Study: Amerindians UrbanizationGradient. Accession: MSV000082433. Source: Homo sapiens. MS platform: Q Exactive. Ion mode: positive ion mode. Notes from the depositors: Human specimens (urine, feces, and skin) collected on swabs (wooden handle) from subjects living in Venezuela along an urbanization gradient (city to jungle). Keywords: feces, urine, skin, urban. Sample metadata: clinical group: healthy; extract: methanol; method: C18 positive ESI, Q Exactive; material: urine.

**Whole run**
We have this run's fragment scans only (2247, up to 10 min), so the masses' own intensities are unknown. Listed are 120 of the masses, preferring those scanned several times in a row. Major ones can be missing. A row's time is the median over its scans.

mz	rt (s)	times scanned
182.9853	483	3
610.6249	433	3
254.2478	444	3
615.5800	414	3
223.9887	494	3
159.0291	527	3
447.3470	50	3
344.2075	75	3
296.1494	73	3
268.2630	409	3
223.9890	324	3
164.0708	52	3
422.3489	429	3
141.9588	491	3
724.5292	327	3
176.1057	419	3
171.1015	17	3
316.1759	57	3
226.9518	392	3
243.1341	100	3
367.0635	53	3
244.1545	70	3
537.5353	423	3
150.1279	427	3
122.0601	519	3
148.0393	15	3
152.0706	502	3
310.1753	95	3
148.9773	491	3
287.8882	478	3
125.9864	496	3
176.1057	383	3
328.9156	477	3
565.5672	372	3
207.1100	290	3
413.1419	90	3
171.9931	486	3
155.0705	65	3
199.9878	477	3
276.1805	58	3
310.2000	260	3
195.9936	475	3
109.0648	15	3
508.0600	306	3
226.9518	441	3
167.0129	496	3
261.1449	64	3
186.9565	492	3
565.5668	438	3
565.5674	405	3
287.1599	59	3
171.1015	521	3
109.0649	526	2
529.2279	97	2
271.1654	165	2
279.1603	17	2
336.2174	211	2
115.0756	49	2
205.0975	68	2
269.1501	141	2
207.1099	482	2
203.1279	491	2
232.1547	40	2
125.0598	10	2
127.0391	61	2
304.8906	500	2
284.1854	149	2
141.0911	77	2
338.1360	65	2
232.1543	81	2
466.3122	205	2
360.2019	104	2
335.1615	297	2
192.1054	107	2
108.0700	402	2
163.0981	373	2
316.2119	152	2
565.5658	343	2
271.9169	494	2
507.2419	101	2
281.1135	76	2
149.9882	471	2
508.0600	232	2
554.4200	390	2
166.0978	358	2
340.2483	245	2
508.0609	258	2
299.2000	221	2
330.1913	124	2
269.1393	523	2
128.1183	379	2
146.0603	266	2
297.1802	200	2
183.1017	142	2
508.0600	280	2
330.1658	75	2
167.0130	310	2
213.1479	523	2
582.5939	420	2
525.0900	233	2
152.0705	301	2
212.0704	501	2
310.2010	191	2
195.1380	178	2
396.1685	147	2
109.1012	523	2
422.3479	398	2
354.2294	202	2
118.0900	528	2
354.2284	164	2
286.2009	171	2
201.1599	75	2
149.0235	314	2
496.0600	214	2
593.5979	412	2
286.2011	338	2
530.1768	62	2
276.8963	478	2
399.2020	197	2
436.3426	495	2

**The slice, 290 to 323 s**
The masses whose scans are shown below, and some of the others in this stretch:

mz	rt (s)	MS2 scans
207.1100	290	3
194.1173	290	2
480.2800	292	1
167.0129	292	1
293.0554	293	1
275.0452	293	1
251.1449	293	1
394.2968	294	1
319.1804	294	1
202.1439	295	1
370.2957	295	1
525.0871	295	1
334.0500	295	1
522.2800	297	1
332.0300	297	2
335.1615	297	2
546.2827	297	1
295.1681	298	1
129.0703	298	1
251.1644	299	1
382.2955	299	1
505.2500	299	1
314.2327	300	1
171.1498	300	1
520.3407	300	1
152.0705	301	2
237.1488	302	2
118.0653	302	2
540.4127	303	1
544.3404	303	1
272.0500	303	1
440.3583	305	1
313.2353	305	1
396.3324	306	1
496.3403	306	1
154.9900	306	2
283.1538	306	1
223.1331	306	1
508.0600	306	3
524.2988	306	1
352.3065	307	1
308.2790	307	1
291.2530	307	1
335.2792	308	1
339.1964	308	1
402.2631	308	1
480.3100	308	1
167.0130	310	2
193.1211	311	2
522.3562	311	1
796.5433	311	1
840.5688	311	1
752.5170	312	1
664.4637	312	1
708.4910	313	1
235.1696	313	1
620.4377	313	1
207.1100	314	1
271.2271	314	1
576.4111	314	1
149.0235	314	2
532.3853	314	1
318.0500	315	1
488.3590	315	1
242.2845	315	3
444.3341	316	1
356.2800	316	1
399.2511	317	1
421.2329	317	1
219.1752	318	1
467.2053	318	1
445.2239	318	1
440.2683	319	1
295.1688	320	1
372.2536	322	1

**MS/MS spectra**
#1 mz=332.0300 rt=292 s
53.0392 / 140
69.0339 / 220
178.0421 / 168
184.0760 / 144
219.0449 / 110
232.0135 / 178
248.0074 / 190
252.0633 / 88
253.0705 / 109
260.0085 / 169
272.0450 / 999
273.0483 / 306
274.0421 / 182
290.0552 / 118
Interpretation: Tentatively 8-hydroxyefavirenz, O=C1Nc2c(O)cc(Cl)cc2C(C#CC2CC2)(C(F)(F)F)O1 or a related isomer (C14H9ClF3NO3, [M+H]+). (p = 0.51).
Structure candidates for C14H9ClF3NO3 [M+H]+, most likely first: 8-hydroxyefavirenz, O=C1Nc2c(O)cc(Cl)cc2C(C#CC2CC2)(C(F)(F)F)O1, p=35%; O=C1Nc2cc(O)c(Cl)cc2C(C#CC2CC2)(C(F)(F)F)O1, p=22%; not listed, p=43%
Assigned peaks: 53.0392: C4H5+; 69.0339: C4H5O+; 178.0421: C10H9ClN+; 184.0760: C12H10NO+; 232.0135: C10H6ClF3N+; 248.0074: C13H5ClF2N+; 252.0633: C13H9F3NO+ (CHClO2 lost); 253.0705: C13H10F3NO+•

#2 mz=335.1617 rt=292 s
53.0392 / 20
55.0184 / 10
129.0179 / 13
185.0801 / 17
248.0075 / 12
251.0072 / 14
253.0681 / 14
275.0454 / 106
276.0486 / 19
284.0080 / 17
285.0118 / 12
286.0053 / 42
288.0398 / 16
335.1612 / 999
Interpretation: Small ions: 55.0184 C3H3O+, 53.0392 C4H5+.

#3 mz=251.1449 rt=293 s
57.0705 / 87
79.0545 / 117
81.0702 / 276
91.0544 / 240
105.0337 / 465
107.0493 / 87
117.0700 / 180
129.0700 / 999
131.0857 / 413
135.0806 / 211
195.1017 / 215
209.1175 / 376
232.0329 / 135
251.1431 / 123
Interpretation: Likely formula C18H18O ([M+H]+, ion C18H19O+). (p = 0.89).
Assigned peaks: 57.0705: C4H9+; 79.0545: C6H7+; 81.0702: C6H9+; 91.0544: C7H7+; 105.0337: C7H5O+; 107.0493: C7H7O+; 117.0700: C9H9+; 129.0700: C10H9+; 131.0857: C10H11+; 135.0806: C9H11O+; 251.1431: C18H19O+ (precursor)

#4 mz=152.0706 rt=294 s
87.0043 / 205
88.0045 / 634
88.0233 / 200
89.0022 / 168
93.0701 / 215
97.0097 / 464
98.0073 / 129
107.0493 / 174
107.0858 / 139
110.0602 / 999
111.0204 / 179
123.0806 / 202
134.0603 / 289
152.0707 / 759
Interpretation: Likely formula C8H9NO2 ([M+H]+, ion C8H10NO2+).

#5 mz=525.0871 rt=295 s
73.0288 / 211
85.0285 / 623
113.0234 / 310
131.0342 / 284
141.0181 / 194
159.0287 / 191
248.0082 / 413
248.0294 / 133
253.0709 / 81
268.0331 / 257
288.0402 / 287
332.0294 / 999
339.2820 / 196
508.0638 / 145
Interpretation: Small ions: 113.0234 C5H5O3+, 85.0285 C4H5O2+, 73.0288 C3H5O2+.

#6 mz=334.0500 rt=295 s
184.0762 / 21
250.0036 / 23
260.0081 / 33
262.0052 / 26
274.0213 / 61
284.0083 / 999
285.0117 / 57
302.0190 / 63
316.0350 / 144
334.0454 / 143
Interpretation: Formula candidates: C8H11F3N3O8+, score 0.99. The first would be C8H10F3N3O8 as [M+H]+.

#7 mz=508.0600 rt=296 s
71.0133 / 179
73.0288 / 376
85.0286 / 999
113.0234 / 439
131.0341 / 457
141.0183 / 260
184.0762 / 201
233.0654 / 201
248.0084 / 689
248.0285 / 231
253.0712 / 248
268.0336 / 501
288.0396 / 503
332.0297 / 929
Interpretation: Likely formula C20H17ClF3NO9 ([M+H]+, ion C20H18ClF3NO9+). (p = 0.86). Class: Organooxygen compounds.
Structure candidates for C20H17ClF3NO9 [M+H]+, most likely first: O=C1Nc2c(OC3OC(C(=O)O)C(O)C(O)C3O)cc(Cl)cc2C(C#CC2CC2)(C(F)(F)F)O1, p=47%; O=C1Nc2cc(OC3OC(C(=O)O)C(O)C(O)C3O)c(Cl)cc2C(C#CC2CC2)(C(F)(F)F)O1 (in silico), p=3%; not listed, p=50%
Assigned peaks: 71.0133: C3H3O2+; 73.0288: C3H5O2+; 85.0286: C4H5O2+; 113.0234: C5H5O3+; 131.0341: C5H7O4+; 141.0183: C6H5O4+; 233.0654: C9H13O7+; 332.0297: C14H10ClF3NO3+

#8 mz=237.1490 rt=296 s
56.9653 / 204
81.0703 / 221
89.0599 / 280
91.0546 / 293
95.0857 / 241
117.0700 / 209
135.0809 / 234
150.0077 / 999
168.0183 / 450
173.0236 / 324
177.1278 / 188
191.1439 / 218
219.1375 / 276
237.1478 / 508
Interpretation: Ion formula C14H21O3+; adduct and structure open. (p = 1.00).
Assigned peaks: 81.0703: C6H9+; 91.0546: C7H7+; 95.0857: C7H11+; 117.0700: C9H9+; 135.0809: C9H11O+; 177.1278: C12H17O+ (C2H4O2 lost); 191.1439: C13H19O+ (CH2O2 lost); 219.1375: C14H19O2+ (H2O lost); 237.1478: C14H21O3+ (precursor)

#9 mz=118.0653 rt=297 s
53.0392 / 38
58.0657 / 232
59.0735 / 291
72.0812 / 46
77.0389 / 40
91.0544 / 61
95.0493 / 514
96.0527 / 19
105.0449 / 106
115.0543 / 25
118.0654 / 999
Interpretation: Ion formula C8H8N+; adduct and structure open.

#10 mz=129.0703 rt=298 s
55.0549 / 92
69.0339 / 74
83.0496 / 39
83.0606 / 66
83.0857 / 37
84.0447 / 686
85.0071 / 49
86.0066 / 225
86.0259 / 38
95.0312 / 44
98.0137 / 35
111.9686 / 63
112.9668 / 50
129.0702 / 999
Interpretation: Ion formula probably C10H9+.

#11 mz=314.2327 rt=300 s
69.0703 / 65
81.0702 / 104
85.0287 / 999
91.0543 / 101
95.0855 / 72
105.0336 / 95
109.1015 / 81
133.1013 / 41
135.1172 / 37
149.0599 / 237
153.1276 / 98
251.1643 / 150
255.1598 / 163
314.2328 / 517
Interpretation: acylcarnitine; CAR 10:1; C17H31NO4; [M+H]+. The chain is known only by its carbons and double bonds.
Assigned peaks: 69.0703: C5H9+; 81.0702: C6H9+; 85.0287: C4H5O2+; 91.0543: C7H7+; 95.0855: C7H11+; 105.0336: C7H5O+; 109.1015: C8H13+; 133.1013: C10H13+; 149.0599: C9H9O2+; 153.1276: C10H17O+; 251.1643: C15H23O3+; 255.1598: C14H23O4+ (C3H9N lost); 314.2328: C17H32NO4+ (precursor)

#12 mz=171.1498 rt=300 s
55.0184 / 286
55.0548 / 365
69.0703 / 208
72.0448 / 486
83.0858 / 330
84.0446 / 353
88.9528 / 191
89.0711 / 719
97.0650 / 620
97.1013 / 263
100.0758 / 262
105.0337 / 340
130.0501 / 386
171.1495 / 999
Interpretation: Likely formula C9H18N2O ([M+H]+, ion C9H19N2O+). This scan alone may not settle the call. (p = 0.83).
Structure candidates for C9H18N2O [M+H]+, most likely first: 3-Cyclohexyl-1,1-dimethylurea, CN(C)C(=O)NC1CCCCC1, p=32%; not listed, p=68%
Assigned peaks: 55.0184: C3H3O+; 55.0548: C4H7+; 69.0703: C5H9+; 72.0448: C3H6NO+ (C6H13N lost); 83.0858: C6H11+ (C3H8N2O lost); 84.0446: C4H6NO+ (C5H13N lost); 89.0711: C3H9N2O+ (C6H10 lost); 97.0650: C6H9O+ (C3H10N2 lost); 97.1013: C7H13+ (C2H6N2O lost); 100.0758: C5H10NO+ (C4H9N lost); 171.1495: C9H19N2O+ (precursor)

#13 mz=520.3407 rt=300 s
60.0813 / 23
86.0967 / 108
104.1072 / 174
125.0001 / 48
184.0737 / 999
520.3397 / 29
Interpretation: Fragments are those of a lysophosphatidylcholine. Mass fits LPC 18:2, C26H50NO7P, as [M+H]+.
Assigned peaks: 86.0967: C5H12N+; 104.1072: C5H14NO+; 125.0001: C2H6O4P+; 184.0737: C5H15NO4P+; 520.3397: C26H51NO7P+ (precursor)

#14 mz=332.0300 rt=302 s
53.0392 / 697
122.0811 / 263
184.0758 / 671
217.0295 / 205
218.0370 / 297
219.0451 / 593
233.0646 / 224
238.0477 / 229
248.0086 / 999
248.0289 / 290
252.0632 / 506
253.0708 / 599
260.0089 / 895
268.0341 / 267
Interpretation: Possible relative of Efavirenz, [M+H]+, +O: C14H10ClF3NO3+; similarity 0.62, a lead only. Formula candidates: C17H9ClF2NO2+, score 0.46; C14H10ClF3NO3+, score 0.09. Precursor loses HPO3 to 252.0632. Small ions: 122.0811 C4H12NO3+, 53.0392 C4H5+.

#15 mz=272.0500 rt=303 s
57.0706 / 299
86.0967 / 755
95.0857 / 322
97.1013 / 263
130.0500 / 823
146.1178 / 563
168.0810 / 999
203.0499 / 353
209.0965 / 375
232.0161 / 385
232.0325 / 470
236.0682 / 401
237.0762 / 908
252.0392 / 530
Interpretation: Small ions: 130.0500 C5H8NO3+, 57.0706 C4H9+.

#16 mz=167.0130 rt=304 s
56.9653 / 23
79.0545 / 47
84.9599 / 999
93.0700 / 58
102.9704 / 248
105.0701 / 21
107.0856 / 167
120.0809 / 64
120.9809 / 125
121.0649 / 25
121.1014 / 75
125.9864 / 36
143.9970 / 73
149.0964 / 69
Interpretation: Reads as inorganic or metal-containing ion. (p = 0.80)

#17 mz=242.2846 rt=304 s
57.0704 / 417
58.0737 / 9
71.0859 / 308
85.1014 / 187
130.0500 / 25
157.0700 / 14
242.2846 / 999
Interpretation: Ion formula C16H36N+; adduct and structure open. (p = 1.00). Class: Organonitrogen compounds.
Assigned peaks: 57.0704: C4H9+; 71.0859: C5H11+; 85.1014: C6H13+; 242.2846: C16H36N+ (precursor)

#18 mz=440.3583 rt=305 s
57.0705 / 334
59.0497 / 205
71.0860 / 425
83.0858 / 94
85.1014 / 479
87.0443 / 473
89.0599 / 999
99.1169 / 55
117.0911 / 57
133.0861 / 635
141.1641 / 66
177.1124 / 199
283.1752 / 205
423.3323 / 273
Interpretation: Likely formula C22H46O7 ([M+NH4]+, ion C22H50NO7+). (p = 0.99). Class: Organooxygen compounds.
Structure candidates for C22H46O7 [M+NH4]+, most likely first: CCCCCCCCCCOCCOCCOCCOCCOCCOCCO, p=44%; CC(C)CCCCCCCOCCOCCOCCOCCOCCOCCO, p=7%; not listed, p=49%
Assigned peaks: 57.0705: C4H9+; 59.0497: C3H7O+; 71.0860: C5H11+; 83.0858: C6H11+; 85.1014: C6H13+; 87.0443: C4H7O2+; 89.0599: C4H9O2+; 99.1169: C7H15+; 117.0911: C6H13O2+; 133.0861: C6H13O3+; 141.1641: C10H21+; 177.1124: C8H17O4+; 283.1752: C12H27O7+; 423.3323: C22H47O7+ (NH3 lost)

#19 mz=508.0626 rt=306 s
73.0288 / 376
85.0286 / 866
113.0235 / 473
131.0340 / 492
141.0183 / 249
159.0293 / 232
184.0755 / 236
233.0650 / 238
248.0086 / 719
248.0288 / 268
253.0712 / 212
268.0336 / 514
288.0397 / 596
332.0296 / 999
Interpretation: Likely formula C20H17ClF3NO9 ([M+H]+, ion C20H18ClF3NO9+). (p = 0.86). Class: Organooxygen compounds.
Structure candidates for C20H17ClF3NO9 [M+H]+, most likely first: O=C1Nc2c(OC3OC(C(=O)O)C(O)C(O)C3O)cc(Cl)cc2C(C#CC2CC2)(C(F)(F)F)O1, p=47%; O=C1Nc2cc(OC3OC(C(=O)O)C(O)C(O)C3O)c(Cl)cc2C(C#CC2CC2)(C(F)(F)F)O1 (in silico), p=3%; not listed, p=50%
Assigned peaks: 73.0288: C3H5O2+; 85.0286: C4H5O2+; 113.0235: C5H5O3+; 131.0340: C5H7O4+; 141.0183: C6H5O4+; 184.0755: C12H10NO+; 332.0296: C14H10ClF3NO3+

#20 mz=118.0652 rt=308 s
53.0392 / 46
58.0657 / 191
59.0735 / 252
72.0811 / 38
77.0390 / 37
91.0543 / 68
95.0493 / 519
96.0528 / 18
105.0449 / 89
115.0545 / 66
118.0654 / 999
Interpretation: Ion formula C8H8N+; adduct and structure open.

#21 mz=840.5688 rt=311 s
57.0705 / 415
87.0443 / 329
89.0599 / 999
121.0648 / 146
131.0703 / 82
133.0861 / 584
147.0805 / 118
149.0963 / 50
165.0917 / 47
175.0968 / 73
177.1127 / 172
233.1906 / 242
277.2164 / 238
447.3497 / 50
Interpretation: Likely formula C42H78O15 ([M+NH4]+, ion C42H82NO15+). (p = 0.72).
Assigned peaks: 57.0705: C4H9+; 87.0443: C4H7O2+; 89.0599: C4H9O2+; 121.0648: C8H9O+; 131.0703: C6H11O3+; 133.0861: C6H13O3+; 147.0805: C10H11O+; 149.0963: C10H13O+; 165.0917: C10H13O2+; 175.0968: C8H15O4+; 177.1127: C8H17O4+; 233.1906: C16H25O+; 277.2164: C18H29O2+

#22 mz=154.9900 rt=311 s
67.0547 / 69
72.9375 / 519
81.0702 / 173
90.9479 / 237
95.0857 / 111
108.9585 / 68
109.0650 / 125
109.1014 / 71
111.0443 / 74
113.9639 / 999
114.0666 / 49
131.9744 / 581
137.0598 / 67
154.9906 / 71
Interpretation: Probably not a sample metabolite as such: iron adduct ion, FeC4H7N2O+. (p = 0.96)

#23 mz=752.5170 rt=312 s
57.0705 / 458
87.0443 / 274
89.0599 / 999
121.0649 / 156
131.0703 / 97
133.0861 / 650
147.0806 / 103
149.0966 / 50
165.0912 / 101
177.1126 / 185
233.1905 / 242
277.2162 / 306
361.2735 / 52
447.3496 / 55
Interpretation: Likely CC(C)(C)CC(C)(C)c1ccc(OCCOCCOCCOCCOCCOCCOCCOCCOCCOCCOCCOCCO)cc1 (C38H70O13, [M+NH4]+). (p = 0.74). Class: Benzene and substituted derivatives.
Structure candidates for C38H70O13 [M+NH4]+, most likely first: CC(C)(C)CC(C)(C)c1ccc(OCCOCCOCCOCCOCCOCCOCCOCCOCCOCCOCCOCCO)cc1, p=74%; CCCCCCCCc1ccc(OCCOCCOCCOCCOCCOCCOCCOCCOCCOCCOCCOCCO)cc1, p=4%; not listed, p=22%
Assigned peaks: 57.0705: C4H9+ from *C(C)(C)C; 87.0443: C4H7O2+; 89.0599: C4H9O2+ from *CCOCCO; 121.0649: C8H9O+; 131.0703: C6H11O3+; 133.0861: C6H13O3+ from *CCOCCOCCO; 147.0806: C10H11O+; 149.0966: C10H13O+; 165.0912: C10H13O2+; 177.1126: C8H17O4+ from *CCOCCOCCOCCO; 233.1905: C16H25O+ from *CCOc1ccc(C(C)(C)CC(C)(C)C)cc1; 277.2162: C18H29O2+ from *CCOCCOc1ccc(C(C)(C)CC(C)(C)C)cc1; 361.2735: C23H37O3+

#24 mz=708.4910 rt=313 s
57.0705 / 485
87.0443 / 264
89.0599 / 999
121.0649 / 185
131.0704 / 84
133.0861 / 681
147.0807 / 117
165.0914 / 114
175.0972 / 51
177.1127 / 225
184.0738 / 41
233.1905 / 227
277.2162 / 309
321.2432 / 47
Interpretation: Likely Octoxynol-11, CC(C)(C)CC(C)(C)c1ccc(OCCOCCOCCOCCOCCOCCOCCOCCOCCOCCOCCO)cc1 (C36H66O12, [M+NH4]+). (p = 0.75). Class: Benzene and substituted derivatives.
Structure candidates for C36H66O12 [M+NH4]+, most likely first: Octoxynol-11, CC(C)(C)CC(C)(C)c1ccc(OCCOCCOCCOCCOCCOCCOCCOCCOCCOCCOCCO)cc1, p=75%; CCCCCCCCc1ccc(OCCOCCOCCOCCOCCOCCOCCOCCOCCOCCOCCO)cc1, p=3%; not listed, p=22%
Assigned peaks: 57.0705: C4H9+ from *C(C)(C)C; 87.0443: C4H7O2+; 89.0599: C4H9O2+ from *CCOCCO; 121.0649: C8H9O+; 131.0704: C6H11O3+; 133.0861: C6H13O3+ from *CCOCCOCCO; 147.0807: C10H11O+; 165.0914: C10H13O2+; 175.0972: C8H15O4+; 177.1127: C8H17O4+ from *CCOCCOCCOCCO; 233.1905: C16H25O+ from *CCOc1ccc(C(C)(C)CC(C)(C)C)cc1; 277.2162: C18H29O2+ from *CCOCCOc1ccc(C(C)(C)CC(C)(C)C)cc1; 321.2432: C20H33O3+ from *CCOCCOCCOc1ccc(C(C)(C)CC(C)(C)C)cc1

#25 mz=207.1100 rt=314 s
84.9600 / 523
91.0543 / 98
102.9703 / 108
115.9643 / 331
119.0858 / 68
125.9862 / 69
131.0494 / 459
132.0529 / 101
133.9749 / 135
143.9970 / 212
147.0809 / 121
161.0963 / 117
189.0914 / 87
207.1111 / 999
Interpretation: Ion formula probably C9H16N2NaO2+. This ion alone may not settle the call. Much of the strong signal is not assigned to this ion.

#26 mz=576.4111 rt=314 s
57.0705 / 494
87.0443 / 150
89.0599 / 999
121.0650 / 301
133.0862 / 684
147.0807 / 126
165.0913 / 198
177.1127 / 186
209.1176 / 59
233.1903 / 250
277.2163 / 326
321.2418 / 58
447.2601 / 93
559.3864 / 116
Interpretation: [M+NH4]+ of C30H54O9; best candidate, uncertain: Anapoe-X-114, CC(C)(C)CC(C)(C)c1ccc(OCCOCCOCCOCCOCCOCCOCCOCCO)cc1. (p = 0.54).
Structure candidates for C30H54O9 [M+NH4]+, most likely first: Anapoe-X-114, CC(C)(C)CC(C)(C)c1ccc(OCCOCCOCCOCCOCCOCCOCCOCCO)cc1, p=54%; CCCCCCCCc1ccc(OCCOCCOCCOCCOCCOCCOCCOCCO)cc1, p=11%; not listed, p=35%
Assigned peaks: 57.0705: C4H9+; 87.0443: C4H7O2+; 89.0599: C4H9O2+; 121.0650: C8H9O+; 133.0862: C6H13O3+; 147.0807: C10H11O+; 165.0913: C10H13O2+; 177.1127: C8H17O4+; 209.1176: C12H17O3+; 233.1903: C16H25O+; 277.2163: C18H29O2+; 447.2601: C22H39O9+; 559.3864: C30H55O9+ (NH3 lost)

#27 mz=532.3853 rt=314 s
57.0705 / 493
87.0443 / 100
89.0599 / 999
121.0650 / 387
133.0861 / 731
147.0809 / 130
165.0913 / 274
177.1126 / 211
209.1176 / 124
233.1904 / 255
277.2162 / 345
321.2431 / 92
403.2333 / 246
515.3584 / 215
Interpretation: Likely CC(C)(C)CC(C)(C)c1ccc(OCCOCCOCCOCCOCCOCCOCCO)cc1 (C28H50O8, [M+NH4]+). (p = 0.77). Class: Benzene and substituted derivatives.
Structure candidates for C28H50O8 [M+NH4]+, most likely first: CC(C)(C)CC(C)(C)c1ccc(OCCOCCOCCOCCOCCOCCOCCO)cc1, p=77%; not listed, p=23%
Assigned peaks: 57.0705: C4H9+ from *C(C)(C)C; 87.0443: C4H7O2+; 121.0650: C8H9O+; 147.0809: C10H11O+; 165.0913: C10H13O2+; 209.1176: C12H17O3+; 233.1904: C16H25O+ from *CCOc1ccc(C(C)(C)CC(C)(C)C)cc1; 277.2162: C18H29O2+ from *CCOCCOc1ccc(C(C)(C)CC(C)(C)C)cc1; 403.2333: C20H35O8+ from *c1ccc(OCCOCCOCCOCCOCCOCCOCCO)cc1; 515.3584: C28H51O8+ (NH3 lost)

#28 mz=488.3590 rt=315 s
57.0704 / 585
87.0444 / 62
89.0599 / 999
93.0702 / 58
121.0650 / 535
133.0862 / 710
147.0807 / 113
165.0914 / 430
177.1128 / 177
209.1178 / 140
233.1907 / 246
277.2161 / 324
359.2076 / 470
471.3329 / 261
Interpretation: Likely CC(C)(C)CC(C)(C)c1ccc(OCCOCCOCCOCCOCCOCCO)cc1 (C26H46O7, [M+NH4]+). (p = 0.78). Class: Benzene and substituted derivatives.
Structure candidates for C26H46O7 [M+NH4]+, most likely first: CC(C)(C)CC(C)(C)c1ccc(OCCOCCOCCOCCOCCOCCO)cc1, p=78%; not listed, p=22%
Assigned peaks: 57.0704: C4H9+ from *C(C)(C)C; 87.0444: C4H7O2+; 93.0702: C7H9+; 121.0650: C8H9O+; 147.0807: C10H11O+; 165.0914: C10H13O2+; 209.1178: C12H17O3+; 233.1907: C16H25O+ from *CCOc1ccc(C(C)(C)CC(C)(C)C)cc1; 359.2076: C18H31O7+ from *c1ccc(OCCOCCOCCOCCOCCOCCO)cc1; 471.3329: C26H47O7+ (NH3 lost)

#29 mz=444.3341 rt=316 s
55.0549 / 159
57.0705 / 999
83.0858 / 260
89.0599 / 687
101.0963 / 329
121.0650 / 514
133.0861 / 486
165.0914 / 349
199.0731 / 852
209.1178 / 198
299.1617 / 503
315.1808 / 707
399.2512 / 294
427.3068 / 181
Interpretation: Tentatively CC(C)(C)CC(C)(C)c1ccc(OCCOCCOCCOCCOCCO)cc1 or a related isomer (C24H42O6, [M+NH4]+). (p = 0.52). Class: Benzene and substituted derivatives.
Structure candidates for C24H42O6 [M+NH4]+, most likely first: CC(C)(C)CC(C)(C)c1ccc(OCCOCCOCCOCCOCCO)cc1, p=35%; not listed, p=65%
Assigned peaks: 55.0549: C4H7+; 57.0705: C4H9+; 83.0858: C6H11+; 101.0963: C6H13O+; 121.0650: C8H9O+; 165.0914: C10H13O2+; 209.1178: C12H17O3+; 315.1808: C16H27O6+; 427.3068: C24H43O6+ (NH3 lost)

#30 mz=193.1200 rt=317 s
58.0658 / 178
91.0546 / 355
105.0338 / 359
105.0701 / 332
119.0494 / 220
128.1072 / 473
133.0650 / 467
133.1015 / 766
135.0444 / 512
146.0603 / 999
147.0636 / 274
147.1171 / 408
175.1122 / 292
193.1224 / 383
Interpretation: Ion formula C12H17O2+; adduct and structure open. (p = 0.91).
Assigned peaks: 91.0546: C7H7+; 105.0338: C7H5O+ (C5H12O lost); 105.0701: C8H9+ (C4H8O2 lost); 119.0494: C8H7O+ (C4H10O lost); 133.0650: C9H9O+ (C3H8O lost); 133.1015: C10H13+ (C2H4O2 lost); 135.0444: C8H7O2+ (C4H10 lost); 147.1171: C11H15+ (CH2O2 lost); 175.1122: C12H15O+ (H2O lost); 193.1224: C12H17O2+ (precursor)

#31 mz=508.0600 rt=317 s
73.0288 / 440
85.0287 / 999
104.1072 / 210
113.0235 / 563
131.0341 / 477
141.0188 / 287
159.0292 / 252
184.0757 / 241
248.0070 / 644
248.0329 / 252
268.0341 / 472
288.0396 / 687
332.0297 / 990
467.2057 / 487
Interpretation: Likely formula C20H17ClF3NO9 ([M+H]+, ion C20H18ClF3NO9+). (p = 0.85).
Structure candidates for C20H17ClF3NO9 [M+H]+, most likely first: O=C1Nc2c(OC3OC(C(=O)O)C(O)C(O)C3O)cc(Cl)cc2C(C#CC2CC2)(C(F)(F)F)O1, p=47%; O=C1Nc2cc(OC3OC(C(=O)O)C(O)C(O)C3O)c(Cl)cc2C(C#CC2CC2)(C(F)(F)F)O1 (in silico), p=3%; not listed, p=50%
Assigned peaks: 73.0288: C3H5O2+; 85.0287: C4H5O2+; 104.1072: C5H14NO+; 113.0235: C5H5O3+; 131.0341: C5H7O4+; 184.0757: C12H10NO+; 248.0070: C13H5ClF2N+; 332.0297: C14H10ClF3NO3+

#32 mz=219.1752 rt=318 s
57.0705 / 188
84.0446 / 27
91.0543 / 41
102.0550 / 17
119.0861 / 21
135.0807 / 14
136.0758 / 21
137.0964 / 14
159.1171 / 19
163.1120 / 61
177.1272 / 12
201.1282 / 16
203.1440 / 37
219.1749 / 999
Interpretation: Likely formula C15H22O ([M+H]+, ion C15H23O+). (p = 0.85).
Structure candidates for C15H22O [M+H]+, most likely first: 3,5-Di-tert-butylbenzaldehyde, CC(C)(C)c1cc(C=O)cc(C(C)(C)C)c1, p=20%; not listed, p=80%
Assigned peaks: 57.0705: C4H9+; 91.0543: C7H7+; 119.0861: C9H11+; 135.0807: C9H11O+ (C6H12 lost); 137.0964: C9H13O+ (C6H10 lost); 159.1171: C12H15+ (C3H8O lost); 163.1120: C11H15O+ (C4H8 lost); 177.1272: C12H17O+ (C3H6 lost); 203.1440: C14H19O+ (CH4 lost); 219.1749: C15H23O+ (precursor)

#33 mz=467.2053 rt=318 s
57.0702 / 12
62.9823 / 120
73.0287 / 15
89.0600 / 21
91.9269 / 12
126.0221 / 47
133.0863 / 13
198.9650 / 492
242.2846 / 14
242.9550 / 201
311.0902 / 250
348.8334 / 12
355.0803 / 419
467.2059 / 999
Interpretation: Formula candidates: C19H35N2O9S+, score 0.19.

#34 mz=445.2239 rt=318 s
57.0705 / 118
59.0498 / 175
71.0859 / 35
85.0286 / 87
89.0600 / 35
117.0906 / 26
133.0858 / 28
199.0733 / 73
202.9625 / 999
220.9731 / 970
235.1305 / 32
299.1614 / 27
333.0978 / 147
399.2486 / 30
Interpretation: [M+Na]+ of C20H38O7S; best candidate, uncertain: Docusate, CCCCC(CC)COC(=O)CC(C(=O)OCC(CC)CCCC)S(=O)(=O)O. (p = 0.69). Class: Fatty Acyls.
Structure candidates for C20H38O7S [M+Na]+, most likely first: Docusate, CCCCC(CC)COC(=O)CC(C(=O)OCC(CC)CCCC)S(=O)(=O)O, p=69%; 1,4-dioctoxy-1,4-dioxobutane-2-sulfonic acid, CCCCCCCCOC(=O)CC(C(=O)OCCCCCCCC)S(=O)(=O)O, p=6%; not listed, p=25%
Assigned peaks: 57.0705: C4H9+; 59.0498: C3H7O+; 85.0286: C4H5O2+; 202.9625: C4H4NaO6S+; 220.9731: C4H6NaO7S+; 333.0978: C12H22NaO7S+

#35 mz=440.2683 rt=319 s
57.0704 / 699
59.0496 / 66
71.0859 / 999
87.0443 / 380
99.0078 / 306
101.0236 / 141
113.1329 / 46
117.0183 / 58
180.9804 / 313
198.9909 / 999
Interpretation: Elutes with scan 34, and together they fit one molecule, C20H38O7S, as [M+Na]+ there and [M+NH4]+ here. [M+NH4]+, C20H38O7S, CCCCC(CC)COC(=O)CC(C(=O)OCC(CC)CCCC)S(=O)(=O)O, Docusate [level 2] Stereochemistry is not determined. Compound class: Lipids and lipid-like molecules / Fatty Acyls.
Assigned peaks: 57.0704: C4H9+ from *CCCC; 71.0859: C5H11+; 99.0078: C4H3O3+; 101.0236: C4H5O3+; 117.0183: C4H5O4+; 180.9804: C4H5O6S+; 198.9909: C4H7O7S+

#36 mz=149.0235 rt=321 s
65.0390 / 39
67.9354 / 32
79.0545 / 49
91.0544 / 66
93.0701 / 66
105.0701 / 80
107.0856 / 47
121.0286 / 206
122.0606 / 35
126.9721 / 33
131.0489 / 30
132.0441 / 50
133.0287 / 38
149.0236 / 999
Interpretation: Ion formula C8H5O3+; adduct and structure open.

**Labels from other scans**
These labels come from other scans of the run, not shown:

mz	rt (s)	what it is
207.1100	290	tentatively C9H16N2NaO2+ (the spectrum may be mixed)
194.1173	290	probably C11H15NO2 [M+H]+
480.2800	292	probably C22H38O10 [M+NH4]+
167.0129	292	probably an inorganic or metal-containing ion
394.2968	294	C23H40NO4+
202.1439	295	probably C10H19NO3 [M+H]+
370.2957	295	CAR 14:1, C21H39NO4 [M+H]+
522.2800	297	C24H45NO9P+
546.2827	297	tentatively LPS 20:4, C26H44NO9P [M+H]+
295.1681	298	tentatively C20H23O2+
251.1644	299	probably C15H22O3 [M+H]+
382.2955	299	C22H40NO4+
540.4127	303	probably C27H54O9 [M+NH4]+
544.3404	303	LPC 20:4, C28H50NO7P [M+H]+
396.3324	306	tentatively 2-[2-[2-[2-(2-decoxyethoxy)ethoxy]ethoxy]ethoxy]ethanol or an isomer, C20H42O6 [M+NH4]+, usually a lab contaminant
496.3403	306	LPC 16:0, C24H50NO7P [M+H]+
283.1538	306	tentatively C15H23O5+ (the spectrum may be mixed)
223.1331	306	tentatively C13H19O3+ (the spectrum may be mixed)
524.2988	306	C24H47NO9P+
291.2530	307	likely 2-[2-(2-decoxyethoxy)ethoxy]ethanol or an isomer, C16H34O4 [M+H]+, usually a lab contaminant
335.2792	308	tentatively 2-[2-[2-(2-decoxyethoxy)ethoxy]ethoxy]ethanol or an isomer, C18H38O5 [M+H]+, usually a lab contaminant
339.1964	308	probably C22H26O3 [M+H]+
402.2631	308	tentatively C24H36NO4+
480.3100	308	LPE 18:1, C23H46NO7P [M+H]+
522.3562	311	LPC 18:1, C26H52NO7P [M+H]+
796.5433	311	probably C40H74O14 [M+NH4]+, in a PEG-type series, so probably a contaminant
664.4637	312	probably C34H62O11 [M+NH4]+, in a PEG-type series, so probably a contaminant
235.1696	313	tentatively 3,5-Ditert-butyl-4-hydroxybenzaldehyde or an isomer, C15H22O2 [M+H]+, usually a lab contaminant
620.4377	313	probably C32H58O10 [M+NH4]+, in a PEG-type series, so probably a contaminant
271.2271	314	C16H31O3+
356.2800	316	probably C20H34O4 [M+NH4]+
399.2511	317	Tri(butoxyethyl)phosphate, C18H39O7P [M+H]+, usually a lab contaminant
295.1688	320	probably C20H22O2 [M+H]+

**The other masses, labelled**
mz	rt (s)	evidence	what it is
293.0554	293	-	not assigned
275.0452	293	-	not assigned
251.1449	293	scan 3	probably C18H18O [M+H]+
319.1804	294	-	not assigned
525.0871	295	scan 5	not assigned
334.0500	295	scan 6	not assigned
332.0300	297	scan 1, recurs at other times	tentatively 8-hydroxyefavirenz or an isomer, C14H9ClF3NO3 [M+H]+ (perhaps background, or a peak's tail)
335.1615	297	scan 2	not assigned
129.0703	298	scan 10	tentatively C10H9+
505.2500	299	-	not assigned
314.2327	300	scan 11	CAR 10:1, C17H31NO4 [M+H]+
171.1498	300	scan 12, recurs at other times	probably C9H18N2O [M+H]+ (perhaps background, or a peak's tail)
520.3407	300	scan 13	LPC 18:2, C26H50NO7P [M+H]+
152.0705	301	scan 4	probably C8H9NO2 [M+H]+
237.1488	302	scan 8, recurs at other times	C14H21O3+ (perhaps background, or a peak's tail)
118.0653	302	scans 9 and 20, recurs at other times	probably C8H8N+ (perhaps background, or a peak's tail)
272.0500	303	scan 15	not assigned
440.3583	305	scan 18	probably C22H46O7 [M+NH4]+
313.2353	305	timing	probably [M+Na]+ of the molecule that gives 291.2530 (likely 2-[2-(2-decoxyethoxy)ethoxy]ethanol or an isomer), usually a lab contaminant
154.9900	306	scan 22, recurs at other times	probably an iron adduct ion (perhaps background, or a peak's tail)
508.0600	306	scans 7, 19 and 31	probably C20H17ClF3NO9 [M+H]+
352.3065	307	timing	probably [M+NH4]+ of the molecule that gives 335.2792 (C18H38O5), usually a lab contaminant
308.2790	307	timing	probably [M+NH4]+ of the molecule that gives 291.2530 (likely 2-[2-(2-decoxyethoxy)ethoxy]ethanol or an isomer), usually a lab contaminant
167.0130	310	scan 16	probably an inorganic or metal-containing ion
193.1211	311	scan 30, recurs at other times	C12H17O2+ (perhaps background, or a peak's tail)
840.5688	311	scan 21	probably C42H78O15 [M+NH4]+, in a PEG-type series, so probably a contaminant
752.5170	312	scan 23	likely CC(C)(C)CC(C)(C)c1ccc(OCCOCCOCCOCCOCCOCCOCCOCCOCCOCCOCCOCCO)cc1, C38H70O13 [M+NH4]+, usually a lab contaminant
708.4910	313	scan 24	likely Octoxynol-11, C36H66O12 [M+NH4]+, usually a lab contaminant
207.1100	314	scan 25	tentatively C9H16N2NaO2+ (the spectrum may be mixed)
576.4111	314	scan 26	tentatively Anapoe-X-114, C30H54O9 [M+NH4]+, usually a lab contaminant
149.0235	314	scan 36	probably C8H5O3+
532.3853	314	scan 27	likely CC(C)(C)CC(C)(C)c1ccc(OCCOCCOCCOCCOCCOCCOCCO)cc1, C28H50O8 [M+NH4]+, usually a lab contaminant
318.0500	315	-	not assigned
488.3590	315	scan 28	likely CC(C)(C)CC(C)(C)c1ccc(OCCOCCOCCOCCOCCOCCO)cc1, C26H46O7 [M+NH4]+, usually a lab contaminant
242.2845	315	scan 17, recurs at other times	C16H36N+ (perhaps background, or a peak's tail)
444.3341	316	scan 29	tentatively CC(C)(C)CC(C)(C)c1ccc(OCCOCCOCCOCCOCCO)cc1 or an isomer, C24H42O6 [M+NH4]+, usually a lab contaminant
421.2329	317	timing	probably [M+Na]+ of the molecule that gives 399.2511 (Tri(butoxyethyl)phosphate), usually a lab contaminant
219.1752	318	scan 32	probably C15H22O [M+H]+
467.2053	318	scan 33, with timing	probably [M+2Na-H]+ of the molecule that gives 440.2683 (putatively Docusate), usually a lab contaminant
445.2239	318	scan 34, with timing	probably [M+Na]+ of the molecule that gives 440.2683 (putatively Docusate), usually a lab contaminant
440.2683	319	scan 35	putatively Docusate, C20H38O7S [M+NH4]+, usually a lab contaminant
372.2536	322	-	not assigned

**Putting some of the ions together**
- At 307 s, 3 masses probably come from one molecule, likely 2-[2-(2-decoxyethoxy)ethoxy]ethanol or an isomer (C16H34O4), usually a lab contaminant: 291.2530 [M+H]+, 313.2353 [M+Na]+ and 308.2790 [M+NH4]+.
- At 308 s, 2 masses probably come from one molecule, tentatively 2-[2-[2-(2-decoxyethoxy)ethoxy]ethoxy]ethanol or an isomer (C18H38O5), usually a lab contaminant: 335.2792 [M+H]+ and 352.3065 [M+NH4]+.
- At 317 s, 2 masses probably come from one molecule, Tri(butoxyethyl)phosphate (C18H39O7P), usually a lab contaminant: 399.2511 [M+H]+ and 421.2329 [M+Na]+.
- At 319 s, 3 masses probably come from one molecule, putatively Docusate (C20H38O7S), usually a lab contaminant: 440.2683 [M+NH4]+, 445.2239 [M+Na]+ and 467.2053 [M+2Na-H]+.